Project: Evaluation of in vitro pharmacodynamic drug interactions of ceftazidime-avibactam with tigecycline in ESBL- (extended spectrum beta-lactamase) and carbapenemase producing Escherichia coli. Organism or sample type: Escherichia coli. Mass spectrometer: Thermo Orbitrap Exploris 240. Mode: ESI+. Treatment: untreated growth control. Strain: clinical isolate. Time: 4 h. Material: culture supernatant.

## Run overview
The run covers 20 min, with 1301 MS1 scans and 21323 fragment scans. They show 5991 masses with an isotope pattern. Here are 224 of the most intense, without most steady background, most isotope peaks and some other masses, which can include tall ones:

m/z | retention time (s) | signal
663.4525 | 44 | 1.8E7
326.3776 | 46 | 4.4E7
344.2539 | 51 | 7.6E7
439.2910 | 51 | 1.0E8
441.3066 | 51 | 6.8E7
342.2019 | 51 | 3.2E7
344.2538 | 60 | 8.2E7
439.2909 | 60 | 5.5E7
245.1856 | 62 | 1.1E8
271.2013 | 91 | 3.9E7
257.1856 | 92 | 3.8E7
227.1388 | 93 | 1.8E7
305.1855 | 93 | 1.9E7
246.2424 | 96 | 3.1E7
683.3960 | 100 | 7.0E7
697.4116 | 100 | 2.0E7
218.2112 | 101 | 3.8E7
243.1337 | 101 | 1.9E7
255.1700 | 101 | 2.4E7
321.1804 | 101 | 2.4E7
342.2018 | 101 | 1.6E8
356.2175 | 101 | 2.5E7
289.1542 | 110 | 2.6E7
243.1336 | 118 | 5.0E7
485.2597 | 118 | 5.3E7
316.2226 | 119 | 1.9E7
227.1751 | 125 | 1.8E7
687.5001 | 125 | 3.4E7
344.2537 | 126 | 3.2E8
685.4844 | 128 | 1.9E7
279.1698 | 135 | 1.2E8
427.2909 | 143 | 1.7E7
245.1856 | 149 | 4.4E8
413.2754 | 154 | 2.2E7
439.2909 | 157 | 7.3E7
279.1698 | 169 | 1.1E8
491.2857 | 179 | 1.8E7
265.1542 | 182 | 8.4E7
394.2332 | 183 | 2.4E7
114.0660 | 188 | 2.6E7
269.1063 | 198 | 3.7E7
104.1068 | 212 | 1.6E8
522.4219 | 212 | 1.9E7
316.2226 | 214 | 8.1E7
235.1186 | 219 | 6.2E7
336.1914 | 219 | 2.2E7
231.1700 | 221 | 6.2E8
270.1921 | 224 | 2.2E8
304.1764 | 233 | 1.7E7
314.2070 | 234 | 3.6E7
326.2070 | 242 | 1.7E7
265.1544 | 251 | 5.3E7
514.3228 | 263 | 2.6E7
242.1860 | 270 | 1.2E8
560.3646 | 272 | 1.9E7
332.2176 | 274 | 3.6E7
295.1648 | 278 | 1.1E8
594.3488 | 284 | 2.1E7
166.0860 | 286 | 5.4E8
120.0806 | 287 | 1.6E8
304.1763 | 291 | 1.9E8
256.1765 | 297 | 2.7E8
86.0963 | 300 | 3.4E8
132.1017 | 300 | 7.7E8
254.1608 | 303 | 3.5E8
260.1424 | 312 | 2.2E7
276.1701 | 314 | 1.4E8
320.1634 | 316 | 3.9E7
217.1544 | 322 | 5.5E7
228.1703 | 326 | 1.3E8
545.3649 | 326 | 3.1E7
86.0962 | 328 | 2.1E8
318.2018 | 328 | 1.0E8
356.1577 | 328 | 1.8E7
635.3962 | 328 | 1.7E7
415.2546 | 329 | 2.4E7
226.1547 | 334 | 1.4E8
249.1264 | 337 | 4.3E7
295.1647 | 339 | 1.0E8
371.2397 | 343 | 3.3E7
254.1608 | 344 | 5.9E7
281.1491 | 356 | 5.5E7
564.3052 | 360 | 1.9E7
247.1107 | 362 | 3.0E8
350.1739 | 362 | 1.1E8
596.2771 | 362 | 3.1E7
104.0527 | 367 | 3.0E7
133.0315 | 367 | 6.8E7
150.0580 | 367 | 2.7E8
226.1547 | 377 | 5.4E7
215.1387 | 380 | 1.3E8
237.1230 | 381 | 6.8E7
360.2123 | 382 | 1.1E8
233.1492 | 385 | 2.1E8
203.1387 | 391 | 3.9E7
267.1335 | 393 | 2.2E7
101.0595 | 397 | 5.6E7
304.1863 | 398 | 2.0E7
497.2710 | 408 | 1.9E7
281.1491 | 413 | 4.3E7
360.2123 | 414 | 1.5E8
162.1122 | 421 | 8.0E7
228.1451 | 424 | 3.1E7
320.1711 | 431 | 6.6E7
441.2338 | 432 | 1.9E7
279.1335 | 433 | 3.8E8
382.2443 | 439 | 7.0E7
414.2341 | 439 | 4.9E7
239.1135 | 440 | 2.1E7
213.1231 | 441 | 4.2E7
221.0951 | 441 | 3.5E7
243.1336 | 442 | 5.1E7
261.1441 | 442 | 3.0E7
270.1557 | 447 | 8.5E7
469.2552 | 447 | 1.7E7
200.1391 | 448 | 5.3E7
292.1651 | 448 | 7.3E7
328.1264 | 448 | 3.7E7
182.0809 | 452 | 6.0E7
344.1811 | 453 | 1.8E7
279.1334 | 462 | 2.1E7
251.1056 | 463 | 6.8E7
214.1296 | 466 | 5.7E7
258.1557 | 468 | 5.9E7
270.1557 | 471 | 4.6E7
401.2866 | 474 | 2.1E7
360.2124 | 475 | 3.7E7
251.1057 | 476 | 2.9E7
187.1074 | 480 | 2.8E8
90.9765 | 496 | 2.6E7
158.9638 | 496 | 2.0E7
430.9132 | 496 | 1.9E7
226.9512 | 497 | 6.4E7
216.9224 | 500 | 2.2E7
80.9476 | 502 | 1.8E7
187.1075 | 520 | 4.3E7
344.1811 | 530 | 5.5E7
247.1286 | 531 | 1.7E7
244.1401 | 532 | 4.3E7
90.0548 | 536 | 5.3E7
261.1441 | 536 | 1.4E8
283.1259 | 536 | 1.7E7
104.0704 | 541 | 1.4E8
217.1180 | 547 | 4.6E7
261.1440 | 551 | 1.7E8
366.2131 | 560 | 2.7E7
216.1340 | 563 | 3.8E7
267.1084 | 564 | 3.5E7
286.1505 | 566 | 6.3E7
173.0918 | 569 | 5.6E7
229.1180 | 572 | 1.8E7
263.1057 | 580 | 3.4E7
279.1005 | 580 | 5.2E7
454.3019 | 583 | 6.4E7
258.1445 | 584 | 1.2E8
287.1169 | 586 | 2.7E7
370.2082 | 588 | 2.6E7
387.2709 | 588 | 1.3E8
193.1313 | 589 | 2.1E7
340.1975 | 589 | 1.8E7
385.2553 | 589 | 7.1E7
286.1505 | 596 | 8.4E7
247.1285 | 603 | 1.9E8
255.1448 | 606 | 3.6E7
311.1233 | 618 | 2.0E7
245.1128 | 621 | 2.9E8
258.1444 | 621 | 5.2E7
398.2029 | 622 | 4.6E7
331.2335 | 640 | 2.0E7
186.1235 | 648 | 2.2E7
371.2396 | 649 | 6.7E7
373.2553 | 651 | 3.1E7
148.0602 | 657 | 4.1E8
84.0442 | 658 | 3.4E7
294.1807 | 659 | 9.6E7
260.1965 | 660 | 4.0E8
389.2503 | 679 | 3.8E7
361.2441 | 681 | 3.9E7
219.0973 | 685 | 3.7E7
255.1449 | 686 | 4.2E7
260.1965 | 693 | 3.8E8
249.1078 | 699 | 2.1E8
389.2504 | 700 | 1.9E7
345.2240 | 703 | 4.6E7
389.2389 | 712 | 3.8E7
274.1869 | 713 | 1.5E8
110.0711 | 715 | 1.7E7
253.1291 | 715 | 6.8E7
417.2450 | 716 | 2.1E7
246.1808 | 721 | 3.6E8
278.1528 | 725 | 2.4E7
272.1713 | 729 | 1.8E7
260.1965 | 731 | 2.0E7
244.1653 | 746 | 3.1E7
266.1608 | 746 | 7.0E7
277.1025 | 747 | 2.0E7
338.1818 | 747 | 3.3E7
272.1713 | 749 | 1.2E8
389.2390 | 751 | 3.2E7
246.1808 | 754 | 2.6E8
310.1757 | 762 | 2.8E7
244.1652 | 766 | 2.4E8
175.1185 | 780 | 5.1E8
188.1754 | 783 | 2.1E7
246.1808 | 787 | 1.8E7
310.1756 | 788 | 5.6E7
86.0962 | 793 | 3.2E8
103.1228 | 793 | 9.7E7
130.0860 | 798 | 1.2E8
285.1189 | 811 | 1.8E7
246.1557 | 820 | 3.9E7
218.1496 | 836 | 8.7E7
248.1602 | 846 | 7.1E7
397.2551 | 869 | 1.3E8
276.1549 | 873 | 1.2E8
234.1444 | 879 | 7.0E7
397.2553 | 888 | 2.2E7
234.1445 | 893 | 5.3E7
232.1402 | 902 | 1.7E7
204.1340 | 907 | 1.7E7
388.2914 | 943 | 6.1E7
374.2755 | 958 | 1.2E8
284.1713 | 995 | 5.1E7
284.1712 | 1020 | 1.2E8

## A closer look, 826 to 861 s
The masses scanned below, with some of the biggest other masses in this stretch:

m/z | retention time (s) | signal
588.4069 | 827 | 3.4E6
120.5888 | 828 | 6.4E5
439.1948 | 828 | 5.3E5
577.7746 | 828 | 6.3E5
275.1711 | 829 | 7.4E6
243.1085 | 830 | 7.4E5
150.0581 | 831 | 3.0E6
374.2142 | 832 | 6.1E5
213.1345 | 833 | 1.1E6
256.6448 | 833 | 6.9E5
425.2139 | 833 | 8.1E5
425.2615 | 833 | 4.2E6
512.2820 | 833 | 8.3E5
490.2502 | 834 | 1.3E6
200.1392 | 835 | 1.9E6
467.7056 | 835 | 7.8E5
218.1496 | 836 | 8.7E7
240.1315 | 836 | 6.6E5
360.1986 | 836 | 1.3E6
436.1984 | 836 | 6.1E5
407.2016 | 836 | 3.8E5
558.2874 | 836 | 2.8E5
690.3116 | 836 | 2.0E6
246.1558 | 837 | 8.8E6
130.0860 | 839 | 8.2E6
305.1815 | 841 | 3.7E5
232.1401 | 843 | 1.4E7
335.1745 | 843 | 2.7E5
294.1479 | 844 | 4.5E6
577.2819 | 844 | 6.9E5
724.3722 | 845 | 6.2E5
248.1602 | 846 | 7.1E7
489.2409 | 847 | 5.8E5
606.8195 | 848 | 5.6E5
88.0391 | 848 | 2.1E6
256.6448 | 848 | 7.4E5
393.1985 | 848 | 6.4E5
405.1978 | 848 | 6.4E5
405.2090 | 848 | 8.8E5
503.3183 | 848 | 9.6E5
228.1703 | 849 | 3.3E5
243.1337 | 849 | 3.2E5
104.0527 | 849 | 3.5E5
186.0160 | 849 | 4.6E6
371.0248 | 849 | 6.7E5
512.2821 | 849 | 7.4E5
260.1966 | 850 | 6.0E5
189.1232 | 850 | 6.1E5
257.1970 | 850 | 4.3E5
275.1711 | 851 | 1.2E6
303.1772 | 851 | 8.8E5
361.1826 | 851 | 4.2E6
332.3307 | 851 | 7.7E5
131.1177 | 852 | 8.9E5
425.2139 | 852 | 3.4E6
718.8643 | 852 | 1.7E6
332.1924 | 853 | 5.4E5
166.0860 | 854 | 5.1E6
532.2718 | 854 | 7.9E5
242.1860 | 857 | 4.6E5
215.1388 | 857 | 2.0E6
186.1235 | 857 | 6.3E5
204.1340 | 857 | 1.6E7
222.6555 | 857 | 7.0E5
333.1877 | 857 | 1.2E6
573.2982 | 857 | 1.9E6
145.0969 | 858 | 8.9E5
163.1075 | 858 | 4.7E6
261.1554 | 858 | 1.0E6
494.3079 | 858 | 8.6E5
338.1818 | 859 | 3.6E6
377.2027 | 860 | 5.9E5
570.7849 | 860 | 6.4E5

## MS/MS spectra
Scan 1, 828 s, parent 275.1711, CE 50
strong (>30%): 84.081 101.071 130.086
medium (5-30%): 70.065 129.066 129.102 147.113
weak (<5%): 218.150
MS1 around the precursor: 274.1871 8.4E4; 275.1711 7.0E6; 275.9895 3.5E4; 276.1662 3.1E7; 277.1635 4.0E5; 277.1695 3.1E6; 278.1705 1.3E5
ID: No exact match. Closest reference: a known compound, NC(CCCCNC(=O)CCC(N)C(=O)O)C(=O)O ([M+H]+ 276.1554), shifted by -0.9840 (+HN -O). Ion C11H23N4O4+, neutral C11H22N4O4. The formula is firmer than the structure.
Fragment ions: 70.065 = C4H8N+ | 84.081 = C5H10N+ | 101.071 = C4H9N2O+ | 129.066 = C5H9N2O2+ | 129.102 = C6H13N2O+ | 130.086 = C6H12NO2+ | 147.113 = C6H15N2O2+

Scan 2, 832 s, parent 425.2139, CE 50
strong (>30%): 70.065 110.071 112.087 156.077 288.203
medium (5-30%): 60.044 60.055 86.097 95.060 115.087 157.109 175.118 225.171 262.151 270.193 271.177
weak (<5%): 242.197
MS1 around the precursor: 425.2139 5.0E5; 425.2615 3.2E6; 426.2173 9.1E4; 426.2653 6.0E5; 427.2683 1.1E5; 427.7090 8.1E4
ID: Ion C18H29N6O6+, likely [M+H]+ of C18H28N6O6; structure open. (p = 0.93).
Fragment ions: 60.044 = C2H6NO+ | 70.065 = C4H8N+ | 86.097 = C5H12N+ | 95.060 = C5H7N2+ | 110.071 = C5H8N3+ | 112.087 = C5H10N3+ | 115.087 = C5H11N2O+ | 156.077 = C6H10N3O2+ | 157.109 = C6H13N4O+ | 175.118 = C6H15N4O2+ | 225.171 = C11H21N4O+ | 242.197 = C11H24N5O+ | 262.151 = C9H20N5O4+ | 271.177 = C12H23N4O3+ | 288.203 = C12H26N5O3+

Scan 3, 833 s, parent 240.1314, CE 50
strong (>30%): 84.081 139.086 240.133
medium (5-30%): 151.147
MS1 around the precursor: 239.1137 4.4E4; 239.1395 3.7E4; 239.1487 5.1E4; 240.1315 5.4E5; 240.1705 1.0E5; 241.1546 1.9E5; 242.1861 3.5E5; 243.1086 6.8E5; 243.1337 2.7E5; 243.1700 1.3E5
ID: [M+Na]+ of C9H19N3O3; a weak lead is lysyl-alanine, CC(NC(=O)C(N)CCCCN)C(=O)O or something close to it. (p = 0.60). Class: Carboxylic acids and derivatives. This ion alone may not settle the call.
Fragment ions: 84.081 = C5H10N+ | 139.086 = C7H11N2O+ | 240.133 = C9H19N3NaO3+ precursor

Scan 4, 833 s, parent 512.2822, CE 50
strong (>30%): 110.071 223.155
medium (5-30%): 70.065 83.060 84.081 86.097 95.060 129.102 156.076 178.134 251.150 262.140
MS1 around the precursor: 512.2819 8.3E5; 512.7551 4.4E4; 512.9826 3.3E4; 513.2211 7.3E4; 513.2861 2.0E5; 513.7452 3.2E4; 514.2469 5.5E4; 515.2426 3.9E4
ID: Composition C22H38N7O7+; not identified further. (p = 0.97). Class: Polypeptides.
Fragment ions: 70.065 = C4H8N+ | 83.060 = C4H7N2+ | 84.081 = C5H10N+ | 86.097 = C5H12N+ | 95.060 = C5H7N2+ | 110.071 = C5H8N3+ | 129.102 = C6H13N2O+ | 156.076 = C6H10N3O2+ | 178.134 = C10H16N3+ | 223.155 = C11H19N4O+ | 251.150 = C12H19N4O2+

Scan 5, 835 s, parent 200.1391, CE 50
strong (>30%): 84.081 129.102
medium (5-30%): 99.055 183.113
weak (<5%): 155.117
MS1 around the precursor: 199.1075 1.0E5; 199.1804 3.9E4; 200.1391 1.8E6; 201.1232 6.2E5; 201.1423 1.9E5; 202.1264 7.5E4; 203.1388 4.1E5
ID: Composition C9H18N3O2+; not identified further. (p = 0.99).
Fragment ions: 84.081 = C5H10N+ | 99.055 = C4H7N2O+ | 129.102 = C6H13N2O+ | 155.117 = C8H15N2O+ | 183.113 = C9H15N2O2+

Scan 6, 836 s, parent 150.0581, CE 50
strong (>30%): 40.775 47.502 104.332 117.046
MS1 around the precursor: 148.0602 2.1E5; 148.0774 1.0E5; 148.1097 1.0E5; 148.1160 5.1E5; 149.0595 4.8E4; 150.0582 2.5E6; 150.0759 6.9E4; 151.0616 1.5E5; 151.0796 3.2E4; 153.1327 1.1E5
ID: Composition C5H12NO2S+; not identified further. A better scan would help confirm this. Some main peaks are unassigned, so the spectrum may be mixed.

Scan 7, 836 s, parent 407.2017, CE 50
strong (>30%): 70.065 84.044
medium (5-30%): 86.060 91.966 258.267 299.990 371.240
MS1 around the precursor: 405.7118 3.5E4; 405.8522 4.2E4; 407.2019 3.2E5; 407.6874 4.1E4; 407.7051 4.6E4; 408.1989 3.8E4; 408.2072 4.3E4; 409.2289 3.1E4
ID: Low-mass fragments fit 86.060 C4H8NO+, 84.044 C4H6NO+, 70.065 C4H8N+. Candidate ion formulas, none certain: C17H31N2O9+, score 0.30. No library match.

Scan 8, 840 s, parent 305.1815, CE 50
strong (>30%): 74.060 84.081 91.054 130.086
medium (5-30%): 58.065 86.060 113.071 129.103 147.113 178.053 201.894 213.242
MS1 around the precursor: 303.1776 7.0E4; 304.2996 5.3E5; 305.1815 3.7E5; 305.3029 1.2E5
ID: Ion C12H25N4O5+, likely [M+H]+ of C12H24N4O5; structure open. (p = 0.98). Class: Polypeptides.
Possible structures for C12H24N4O5 [M+H]+ (probability): glycylthreonyllysine, CC(O)C(NC(=O)CN)C(=O)NC(CCCCN)C(=O)O (43%) | threonylglycyllysine, CC(O)C(N)C(=O)NCC(=O)NC(CCCCN)C(=O)O (6%) | not listed (51%)
Fragment ions: 58.065 = C3H8N+ | 74.060 = C3H8NO+ | 84.081 = C5H10N+ | 86.060 = C4H8NO+ | 91.054 = C7H7+ | 113.071 = C5H9N2O+ | 129.103 = C6H13N2O+ | 130.086 = C6H12NO2+ | 147.113 = C6H15N2O2+

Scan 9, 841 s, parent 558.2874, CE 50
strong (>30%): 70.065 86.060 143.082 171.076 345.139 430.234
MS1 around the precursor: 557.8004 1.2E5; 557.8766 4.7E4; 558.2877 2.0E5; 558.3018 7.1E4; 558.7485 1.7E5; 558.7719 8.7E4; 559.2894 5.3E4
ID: Ion C23H40N7O9+, likely [M+H]+ of C23H39N7O9; structure open. (p = 0.95).
Fragment ions: 70.065 = C4H8N+ | 86.060 = C4H8NO+ | 143.082 = C6H11N2O2+ | 171.076 = C7H11N2O3+

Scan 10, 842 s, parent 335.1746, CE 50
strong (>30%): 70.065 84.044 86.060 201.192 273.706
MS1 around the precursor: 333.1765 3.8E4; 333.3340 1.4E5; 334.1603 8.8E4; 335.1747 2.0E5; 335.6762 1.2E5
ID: Composition C13H27N4O4S+; not identified further. This ion alone may not settle the call. (p = 0.93).
Fragment ions: 70.065 = C4H8N+ | 84.044 = C4H6NO+ | 86.060 = C4H8NO+

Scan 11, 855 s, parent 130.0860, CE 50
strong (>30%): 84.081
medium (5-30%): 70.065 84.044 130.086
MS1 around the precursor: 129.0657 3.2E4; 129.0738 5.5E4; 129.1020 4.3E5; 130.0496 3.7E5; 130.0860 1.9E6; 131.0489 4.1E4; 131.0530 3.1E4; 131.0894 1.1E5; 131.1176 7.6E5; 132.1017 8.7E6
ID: Composition C6H12NO2+; not identified further. (p = 1.00). Class: Carboxylic acids and derivatives. May be an in-source fragment.
Fragment ions: 70.065 = C4H8N+ | 84.044 = C4H6NO+ | 84.081 = C5H10N+ | 130.086 = C6H12NO2+ precursor

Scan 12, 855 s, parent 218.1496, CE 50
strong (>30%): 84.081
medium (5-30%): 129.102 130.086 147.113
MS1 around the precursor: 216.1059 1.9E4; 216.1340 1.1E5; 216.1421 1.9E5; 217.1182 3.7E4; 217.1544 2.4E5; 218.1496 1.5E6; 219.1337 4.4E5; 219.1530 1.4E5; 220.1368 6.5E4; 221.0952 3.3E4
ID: This mass peaks at the same time as that of scan 3, and the two masses fit one molecule, C9H19N3O3, as [M+Na]+ there and [M+H]+ here. That would make the ion C9H20N3O3+.
Fragment ions: 84.081 = C5H10N+ | 129.102 = C6H13N2O+ | 130.086 = C6H12NO2+ | 147.113 = C6H15N2O2+

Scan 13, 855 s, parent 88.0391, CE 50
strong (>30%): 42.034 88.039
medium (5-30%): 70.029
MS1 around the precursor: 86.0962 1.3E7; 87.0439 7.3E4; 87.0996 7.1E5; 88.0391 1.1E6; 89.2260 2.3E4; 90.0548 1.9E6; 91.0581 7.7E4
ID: Composition C3H6NO2+; not identified further. (p = 1.00). Class: Carboxylic acids and derivatives. May be an in-source fragment.
Fragment ions: 42.034 = C2H4N+ | 70.029 = C3H4NO+ | 88.039 = C3H6NO2+ precursor

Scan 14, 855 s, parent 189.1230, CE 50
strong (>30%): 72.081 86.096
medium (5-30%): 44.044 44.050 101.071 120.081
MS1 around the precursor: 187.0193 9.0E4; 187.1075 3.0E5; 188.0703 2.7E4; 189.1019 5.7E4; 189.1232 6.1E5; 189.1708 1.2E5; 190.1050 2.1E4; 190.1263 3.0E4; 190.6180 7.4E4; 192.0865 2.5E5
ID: Composition C8H17N2O3+; not identified further. (p = 1.00). Class: Carboxylic acids and derivatives.
Fragment ions: 44.050 = C2H6N+ | 72.081 = C4H10N+ | 86.096 = C5H12N+ | 101.071 = C4H9N2O+

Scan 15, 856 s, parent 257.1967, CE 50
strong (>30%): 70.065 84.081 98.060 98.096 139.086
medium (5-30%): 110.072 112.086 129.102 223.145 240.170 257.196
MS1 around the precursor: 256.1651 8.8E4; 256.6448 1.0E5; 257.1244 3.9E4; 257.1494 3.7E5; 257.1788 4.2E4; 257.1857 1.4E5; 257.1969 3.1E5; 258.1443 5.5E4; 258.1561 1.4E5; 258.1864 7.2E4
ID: Composition C12H25N4O2+; not identified further. (p = 0.93). Class: Carboxylic acids and derivatives.
Fragment ions: 70.065 = C4H8N+ | 84.081 = C5H10N+ | 98.060 = C5H8NO+ | 98.096 = C6H12N+ | 110.072 = C5H8N3+ | 112.086 = C5H10N3+ | 129.102 = C6H13N2O+ | 139.086 = C7H11N2O+ | 240.170 = C12H22N3O2+ | 257.196 = C12H25N4O2+ precursor

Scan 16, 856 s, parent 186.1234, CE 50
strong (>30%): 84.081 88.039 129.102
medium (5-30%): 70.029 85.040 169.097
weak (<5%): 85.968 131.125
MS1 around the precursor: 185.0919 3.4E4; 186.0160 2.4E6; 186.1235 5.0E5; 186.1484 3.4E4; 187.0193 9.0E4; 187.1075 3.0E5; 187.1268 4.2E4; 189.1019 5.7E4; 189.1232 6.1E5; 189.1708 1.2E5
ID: Composition C8H16N3O2+; not identified further. (p = 0.98).
Fragment ions: 70.029 = C3H4NO+ | 84.081 = C5H10N+ | 85.040 = C3H5N2O+ | 88.039 = C3H6NO2+ | 129.102 = C6H13N2O+ | 169.097 = C8H13N2O2+

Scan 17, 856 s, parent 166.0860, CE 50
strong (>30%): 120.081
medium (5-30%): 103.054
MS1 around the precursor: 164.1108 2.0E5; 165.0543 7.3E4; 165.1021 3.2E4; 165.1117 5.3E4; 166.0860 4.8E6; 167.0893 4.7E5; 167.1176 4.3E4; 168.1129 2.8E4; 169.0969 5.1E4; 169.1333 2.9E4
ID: Level 2: Phenylalanine | C9H11NO2 | [M+H]+ | NC(Cc1ccccc1)C(=O)O. Belongs to Carboxylic acids and derivatives.
Fragment ions: 103.054 = C8H7+ | 120.081 = C8H10N+

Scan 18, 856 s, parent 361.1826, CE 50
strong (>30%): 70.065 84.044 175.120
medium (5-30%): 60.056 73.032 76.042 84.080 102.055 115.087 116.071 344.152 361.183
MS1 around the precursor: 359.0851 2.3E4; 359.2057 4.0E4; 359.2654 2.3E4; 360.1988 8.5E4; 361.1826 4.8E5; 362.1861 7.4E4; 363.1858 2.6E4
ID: Ion C13H25N6O6+, likely [M+H]+ of C13H24N6O6; structure open. (p = 0.96). Class: Polypeptides.
Possible structures for C13H24N6O6 [M+H]+ (probability): GER, NCC(=O)NC(CCC(=O)O)C(=O)NC(CCCN=C(N)N)C(=O)O (19%) | glutamylglycylarginine, NC(N)=NCCCC(NC(=O)CNC(=O)C(N)CCC(=O)O)C(=O)O (6%) | not listed (75%)
Fragment ions: 70.065 = C4H8N+ | 84.044 = C4H6NO+ | 84.080 = C5H10N+ | 102.055 = C4H8NO2+ | 115.087 = C5H11N2O+ | 116.071 = C5H10NO2+ | 361.183 = C13H25N6O6+ precursor

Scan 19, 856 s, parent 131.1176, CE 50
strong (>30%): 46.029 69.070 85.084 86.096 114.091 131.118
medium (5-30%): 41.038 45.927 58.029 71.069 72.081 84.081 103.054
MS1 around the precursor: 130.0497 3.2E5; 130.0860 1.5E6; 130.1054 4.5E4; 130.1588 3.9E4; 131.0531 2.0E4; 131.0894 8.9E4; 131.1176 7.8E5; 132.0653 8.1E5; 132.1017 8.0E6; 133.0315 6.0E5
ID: Ion C6H15N2O+, likely [M+H]+ of C6H14N2O; structure open. (p = 0.96). Class: Carboxylic acids and derivatives.
Possible structures for C6H14N2O [M+H]+ (probability): N-(5-aminopentyl)formamide, NCCCCCNC=O (45%) | not listed (55%)
Fragment ions: 41.038 = C3H5+ | 46.029 = CH4NO+ | 58.029 = C2H4NO+ | 69.070 = C5H9+ | 72.081 = C4H10N+ | 84.081 = C5H10N+ | 86.096 = C5H12N+ | 114.091 = C6H12NO+ | 131.118 = C6H15N2O+ precursor

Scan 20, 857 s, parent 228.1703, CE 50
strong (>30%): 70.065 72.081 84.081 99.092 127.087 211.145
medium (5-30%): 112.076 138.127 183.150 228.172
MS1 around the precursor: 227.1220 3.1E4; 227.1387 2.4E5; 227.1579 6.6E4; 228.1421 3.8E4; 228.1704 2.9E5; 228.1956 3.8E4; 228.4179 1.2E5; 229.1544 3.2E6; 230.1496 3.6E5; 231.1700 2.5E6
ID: Composition C11H22N3O2+; not identified further. (p = 0.97).
Fragment ions: 70.065 = C4H8N+ | 72.081 = C4H10N+ | 84.081 = C5H10N+ | 99.092 = C5H11N2+ | 112.076 = C6H10NO+ | 127.087 = C6H11N2O+ | 138.127 = C9H16N+ | 183.150 = C10H19N2O+ | 211.145 = C11H19N2O2+ | 228.172 = C11H22N3O2+ precursor

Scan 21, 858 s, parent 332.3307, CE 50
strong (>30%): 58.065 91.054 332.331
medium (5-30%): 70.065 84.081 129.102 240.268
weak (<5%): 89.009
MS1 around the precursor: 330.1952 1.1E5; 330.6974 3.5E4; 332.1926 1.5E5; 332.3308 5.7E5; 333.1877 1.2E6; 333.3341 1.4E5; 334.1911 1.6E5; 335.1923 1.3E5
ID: Composition C23H42N+; not identified further. (p = 1.00). Class: Benzene and substituted derivatives.
Fragment ions: 58.065 = C3H8N+ | 70.065 = C4H8N+ | 84.081 = C5H10N+ | 91.054 = C7H7+ | 240.268 = C16H34N+ | 332.331 = C23H42N+ precursor

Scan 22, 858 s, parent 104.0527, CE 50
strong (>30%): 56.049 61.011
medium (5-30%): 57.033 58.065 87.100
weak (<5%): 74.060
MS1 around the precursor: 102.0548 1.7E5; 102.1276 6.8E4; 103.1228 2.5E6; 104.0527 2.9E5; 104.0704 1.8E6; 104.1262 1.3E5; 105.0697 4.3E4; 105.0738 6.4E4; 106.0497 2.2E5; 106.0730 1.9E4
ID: Composition C4H10NS+; not identified further. May be an in-source fragment. (p = 1.00).
Fragment ions: 56.049 = C3H6N+ | 58.065 = C3H8N+ | 61.011 = C2H5S+

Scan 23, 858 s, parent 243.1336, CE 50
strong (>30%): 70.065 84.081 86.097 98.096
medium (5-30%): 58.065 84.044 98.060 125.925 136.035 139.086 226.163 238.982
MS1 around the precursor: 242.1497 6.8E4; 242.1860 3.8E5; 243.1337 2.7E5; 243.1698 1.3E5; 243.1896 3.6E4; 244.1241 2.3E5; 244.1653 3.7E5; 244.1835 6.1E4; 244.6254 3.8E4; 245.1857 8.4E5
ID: Composition C11H19N2O4+; not identified further. (p = 0.99).
Fragment ions: 58.065 = C3H8N+ | 70.065 = C4H8N+ | 84.044 = C4H6NO+ | 84.081 = C5H10N+ | 86.097 = C5H12N+ | 98.060 = C5H8NO+ | 98.096 = C6H12N+ | 139.086 = C7H11N2O+

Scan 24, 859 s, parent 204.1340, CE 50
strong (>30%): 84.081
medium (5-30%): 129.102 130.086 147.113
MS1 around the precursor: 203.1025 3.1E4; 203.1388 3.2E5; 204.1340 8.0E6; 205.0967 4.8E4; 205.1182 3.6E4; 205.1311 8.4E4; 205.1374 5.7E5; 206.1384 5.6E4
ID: Ion C8H18N3O3+, likely [M+H]+ of C8H17N3O3; structure open. (p = 0.99). Class: Carboxylic acids and derivatives.
Possible structures for C8H17N3O3 [M+H]+ (probability): GK dipeptide, NCCCCC(NC(=O)CN)C(=O)O (51%) | lysylglycine, NCCCCC(N)C(=O)NCC(=O)O (10%) | not listed (39%)
Fragment ions: 84.081 = C5H10N+ | 129.102 = C6H13N2O+ | 130.086 = C6H12NO2+ | 147.113 = C6H15N2O2+

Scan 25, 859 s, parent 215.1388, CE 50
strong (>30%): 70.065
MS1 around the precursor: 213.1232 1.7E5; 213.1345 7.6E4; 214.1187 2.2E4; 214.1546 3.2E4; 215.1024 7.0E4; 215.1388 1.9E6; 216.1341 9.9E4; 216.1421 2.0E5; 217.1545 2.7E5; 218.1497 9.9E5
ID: Composition C10H19N2O3+; not identified further. (p = 1.00). Class: Carboxylic acids and derivatives. May be an in-source fragment.
Fragment ions: 70.065 = C4H8N+

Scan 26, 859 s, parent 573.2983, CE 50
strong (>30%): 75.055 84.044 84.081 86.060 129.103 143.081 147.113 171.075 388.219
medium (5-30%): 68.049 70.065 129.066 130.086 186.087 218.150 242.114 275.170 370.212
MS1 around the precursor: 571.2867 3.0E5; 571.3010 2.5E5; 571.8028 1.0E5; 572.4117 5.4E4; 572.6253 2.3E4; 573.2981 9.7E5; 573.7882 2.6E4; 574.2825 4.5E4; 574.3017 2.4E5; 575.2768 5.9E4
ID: Ion C23H41N8O9+, likely [M+H]+ of C23H40N8O9; structure open. (p = 0.98). Class: Carboxylic acids and derivatives.
Possible structures for C23H40N8O9 [M+H]+ (probability): CC(NC(=O)CNC(=O)C1CC(O)CN1C(=O)C(CCC(N)=O)NC(=O)CN)C(=O)NC(CCCCN)C(=O)O (in silico) (19%) | not listed (81%)
Fragment ions: 68.049 = C4H6N+ | 70.065 = C4H8N+ | 75.055 = C2H7N2O+ | 84.044 = C4H6NO+ | 84.081 = C5H10N+ | 86.060 = C4H8NO+ | 129.066 = C5H9N2O2+ | 129.103 = C6H13N2O+ | 130.086 = C6H12NO2+ | 143.081 = C6H11N2O2+ | 147.113 = C6H15N2O2+ | 171.075 = C7H11N2O3+ | 186.087 = C7H12N3O3+ | 218.150 = C9H20N3O3+ | 388.219 = C16H30N5O6+

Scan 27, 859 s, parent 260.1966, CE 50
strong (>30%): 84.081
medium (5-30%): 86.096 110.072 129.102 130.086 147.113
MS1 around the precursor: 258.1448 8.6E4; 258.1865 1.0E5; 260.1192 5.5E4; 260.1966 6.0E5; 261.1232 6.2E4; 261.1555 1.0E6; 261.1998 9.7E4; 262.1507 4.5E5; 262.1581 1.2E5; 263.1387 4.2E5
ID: Composition C12H26N3O3+; not identified further. (p = 1.00). Class: Carboxylic acids and derivatives. May be an in-source fragment.
Fragment ions: 84.081 = C5H10N+ | 86.096 = C5H12N+ | 110.072 = C5H8N3+ | 129.102 = C6H13N2O+ | 130.086 = C6H12NO2+ | 147.113 = C6H15N2O2+

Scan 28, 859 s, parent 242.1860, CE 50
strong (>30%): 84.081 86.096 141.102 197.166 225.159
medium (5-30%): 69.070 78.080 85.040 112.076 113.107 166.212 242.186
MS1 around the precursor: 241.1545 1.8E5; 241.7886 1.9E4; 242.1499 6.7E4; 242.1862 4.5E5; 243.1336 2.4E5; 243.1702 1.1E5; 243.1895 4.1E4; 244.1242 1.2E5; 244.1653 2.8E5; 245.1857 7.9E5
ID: Ion C12H24N3O2+, likely [M+H]+ of C12H23N3O2; structure open. (p = 0.74).
Possible structures for C12H23N3O2 [M+H]+ (probability): 3-(4-aminobutyl)-6-(2-methylpropyl)piperazine-2,5-dione, CC(C)CC1NC(=O)C(CCCCN)NC1=O (34%) | 3-(4-aminobutyl)-6-[(2S)-butan-2-yl]piperazine-2,5-dione, CCC(C)C1NC(=O)C(CCCCN)NC1=O (in silico) (12%) | not listed (54%)
Fragment ions: 69.070 = C5H9+ | 84.081 = C5H10N+ | 85.040 = C3H5N2O+ | 86.096 = C5H12N+ | 112.076 = C6H10NO+ | 113.107 = C6H13N2+ | 141.102 = C7H13N2O+ | 225.159 = C12H21N2O2+ | 242.186 = C12H24N3O2+ precursor

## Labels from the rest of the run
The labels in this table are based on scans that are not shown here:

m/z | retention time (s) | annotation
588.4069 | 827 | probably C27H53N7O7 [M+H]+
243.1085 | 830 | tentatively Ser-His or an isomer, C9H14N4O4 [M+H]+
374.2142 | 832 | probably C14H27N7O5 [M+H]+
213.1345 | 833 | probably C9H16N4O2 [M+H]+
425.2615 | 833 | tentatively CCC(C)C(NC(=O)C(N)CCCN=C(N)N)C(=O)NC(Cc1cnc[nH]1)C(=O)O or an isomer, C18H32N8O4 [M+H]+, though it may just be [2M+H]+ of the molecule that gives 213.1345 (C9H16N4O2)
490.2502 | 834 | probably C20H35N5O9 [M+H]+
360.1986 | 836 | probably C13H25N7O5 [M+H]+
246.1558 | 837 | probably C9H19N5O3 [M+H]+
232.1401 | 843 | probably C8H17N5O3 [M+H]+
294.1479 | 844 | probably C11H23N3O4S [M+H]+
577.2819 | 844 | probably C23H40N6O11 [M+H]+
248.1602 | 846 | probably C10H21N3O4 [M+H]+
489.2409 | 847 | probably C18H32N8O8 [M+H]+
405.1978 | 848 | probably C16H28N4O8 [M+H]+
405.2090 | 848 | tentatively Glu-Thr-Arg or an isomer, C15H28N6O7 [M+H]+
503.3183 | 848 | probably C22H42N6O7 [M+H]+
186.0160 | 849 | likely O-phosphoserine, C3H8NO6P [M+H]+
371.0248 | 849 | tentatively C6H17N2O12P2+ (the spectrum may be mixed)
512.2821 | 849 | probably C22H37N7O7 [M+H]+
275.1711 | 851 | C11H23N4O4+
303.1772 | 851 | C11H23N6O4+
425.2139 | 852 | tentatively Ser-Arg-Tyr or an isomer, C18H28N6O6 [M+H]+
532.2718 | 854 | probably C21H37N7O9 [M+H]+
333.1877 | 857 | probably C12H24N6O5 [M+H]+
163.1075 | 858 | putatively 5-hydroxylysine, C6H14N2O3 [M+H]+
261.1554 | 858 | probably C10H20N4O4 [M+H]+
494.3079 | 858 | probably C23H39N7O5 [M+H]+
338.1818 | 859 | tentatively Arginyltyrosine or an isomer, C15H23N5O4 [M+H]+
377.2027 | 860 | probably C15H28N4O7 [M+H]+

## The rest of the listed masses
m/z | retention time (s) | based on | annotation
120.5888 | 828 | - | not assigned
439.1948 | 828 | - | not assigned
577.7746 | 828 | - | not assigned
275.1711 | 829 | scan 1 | probably C11H22N4O4 [M+H]+
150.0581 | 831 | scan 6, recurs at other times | probably C5H12NO2S+ (the spectrum may be mixed) (perhaps background, or a peak's tail)
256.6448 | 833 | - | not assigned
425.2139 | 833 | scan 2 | probably C18H28N6O6 [M+H]+
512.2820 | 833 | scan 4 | C22H38N7O7+
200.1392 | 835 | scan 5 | C9H18N3O2+
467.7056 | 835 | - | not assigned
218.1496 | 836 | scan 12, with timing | probably [M+H]+ of the molecule that gives 240.1315 (tentatively lysyl-alanine or an isomer)
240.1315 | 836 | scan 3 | tentatively lysyl-alanine or an isomer, C9H19N3O3 [M+Na]+
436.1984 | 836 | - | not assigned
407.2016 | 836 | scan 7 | not assigned
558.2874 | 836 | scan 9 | probably C23H39N7O9 [M+H]+
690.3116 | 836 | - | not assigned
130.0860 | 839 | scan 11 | C6H12NO2+
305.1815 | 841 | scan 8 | probably C12H24N4O5 [M+H]+
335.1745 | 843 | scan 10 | probably C13H27N4O4S+
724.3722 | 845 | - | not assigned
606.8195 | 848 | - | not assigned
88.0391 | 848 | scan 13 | C3H6NO2+
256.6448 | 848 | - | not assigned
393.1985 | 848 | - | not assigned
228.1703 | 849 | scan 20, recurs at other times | C11H22N3O2+ (perhaps background, or a peak's tail)
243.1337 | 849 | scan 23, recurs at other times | C11H19N2O4+ (perhaps background, or a peak's tail)
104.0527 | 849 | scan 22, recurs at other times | C4H10NS+ (perhaps background, or a peak's tail)
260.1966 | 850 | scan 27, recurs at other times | C12H26N3O3+ (perhaps background, or a peak's tail)
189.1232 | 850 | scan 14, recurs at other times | C8H17N2O3+ (perhaps background, or a peak's tail)
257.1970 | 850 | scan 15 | C12H25N4O2+
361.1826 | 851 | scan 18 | probably C13H24N6O6 [M+H]+
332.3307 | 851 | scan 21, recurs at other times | C23H42N+ (perhaps background, or a peak's tail)
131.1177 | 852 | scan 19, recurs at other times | probably C6H14N2O [M+H]+ (perhaps background, or a peak's tail)
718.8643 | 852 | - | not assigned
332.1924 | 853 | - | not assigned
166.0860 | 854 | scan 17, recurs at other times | putatively Phenylalanine, C9H11NO2 [M+H]+ (perhaps background, or a peak's tail)
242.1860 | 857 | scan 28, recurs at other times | probably C12H23N3O2 [M+H]+ (perhaps background, or a peak's tail)
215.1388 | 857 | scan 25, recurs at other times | C10H19N2O3+ (perhaps background, or a peak's tail)
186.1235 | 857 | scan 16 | C8H16N3O2+
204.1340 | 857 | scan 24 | probably C8H17N3O3 [M+H]+
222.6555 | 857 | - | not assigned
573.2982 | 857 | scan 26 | probably C23H40N8O9 [M+H]+
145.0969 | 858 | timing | probably [M+H-H2O]+ of the molecule that gives 163.1075 (putatively 5-hydroxylysine)
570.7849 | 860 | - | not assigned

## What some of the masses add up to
- At 836 s, 2 masses probably come from one molecule, tentatively lysyl-alanine or an isomer (C9H19N3O3): 240.1315 [M+Na]+ and 218.1496 [M+H]+.
- At 858 s, 2 masses probably come from one molecule, putatively 5-hydroxylysine (C6H14N2O3): 163.1075 [M+H]+ and 145.0969 [M+H-H2O]+.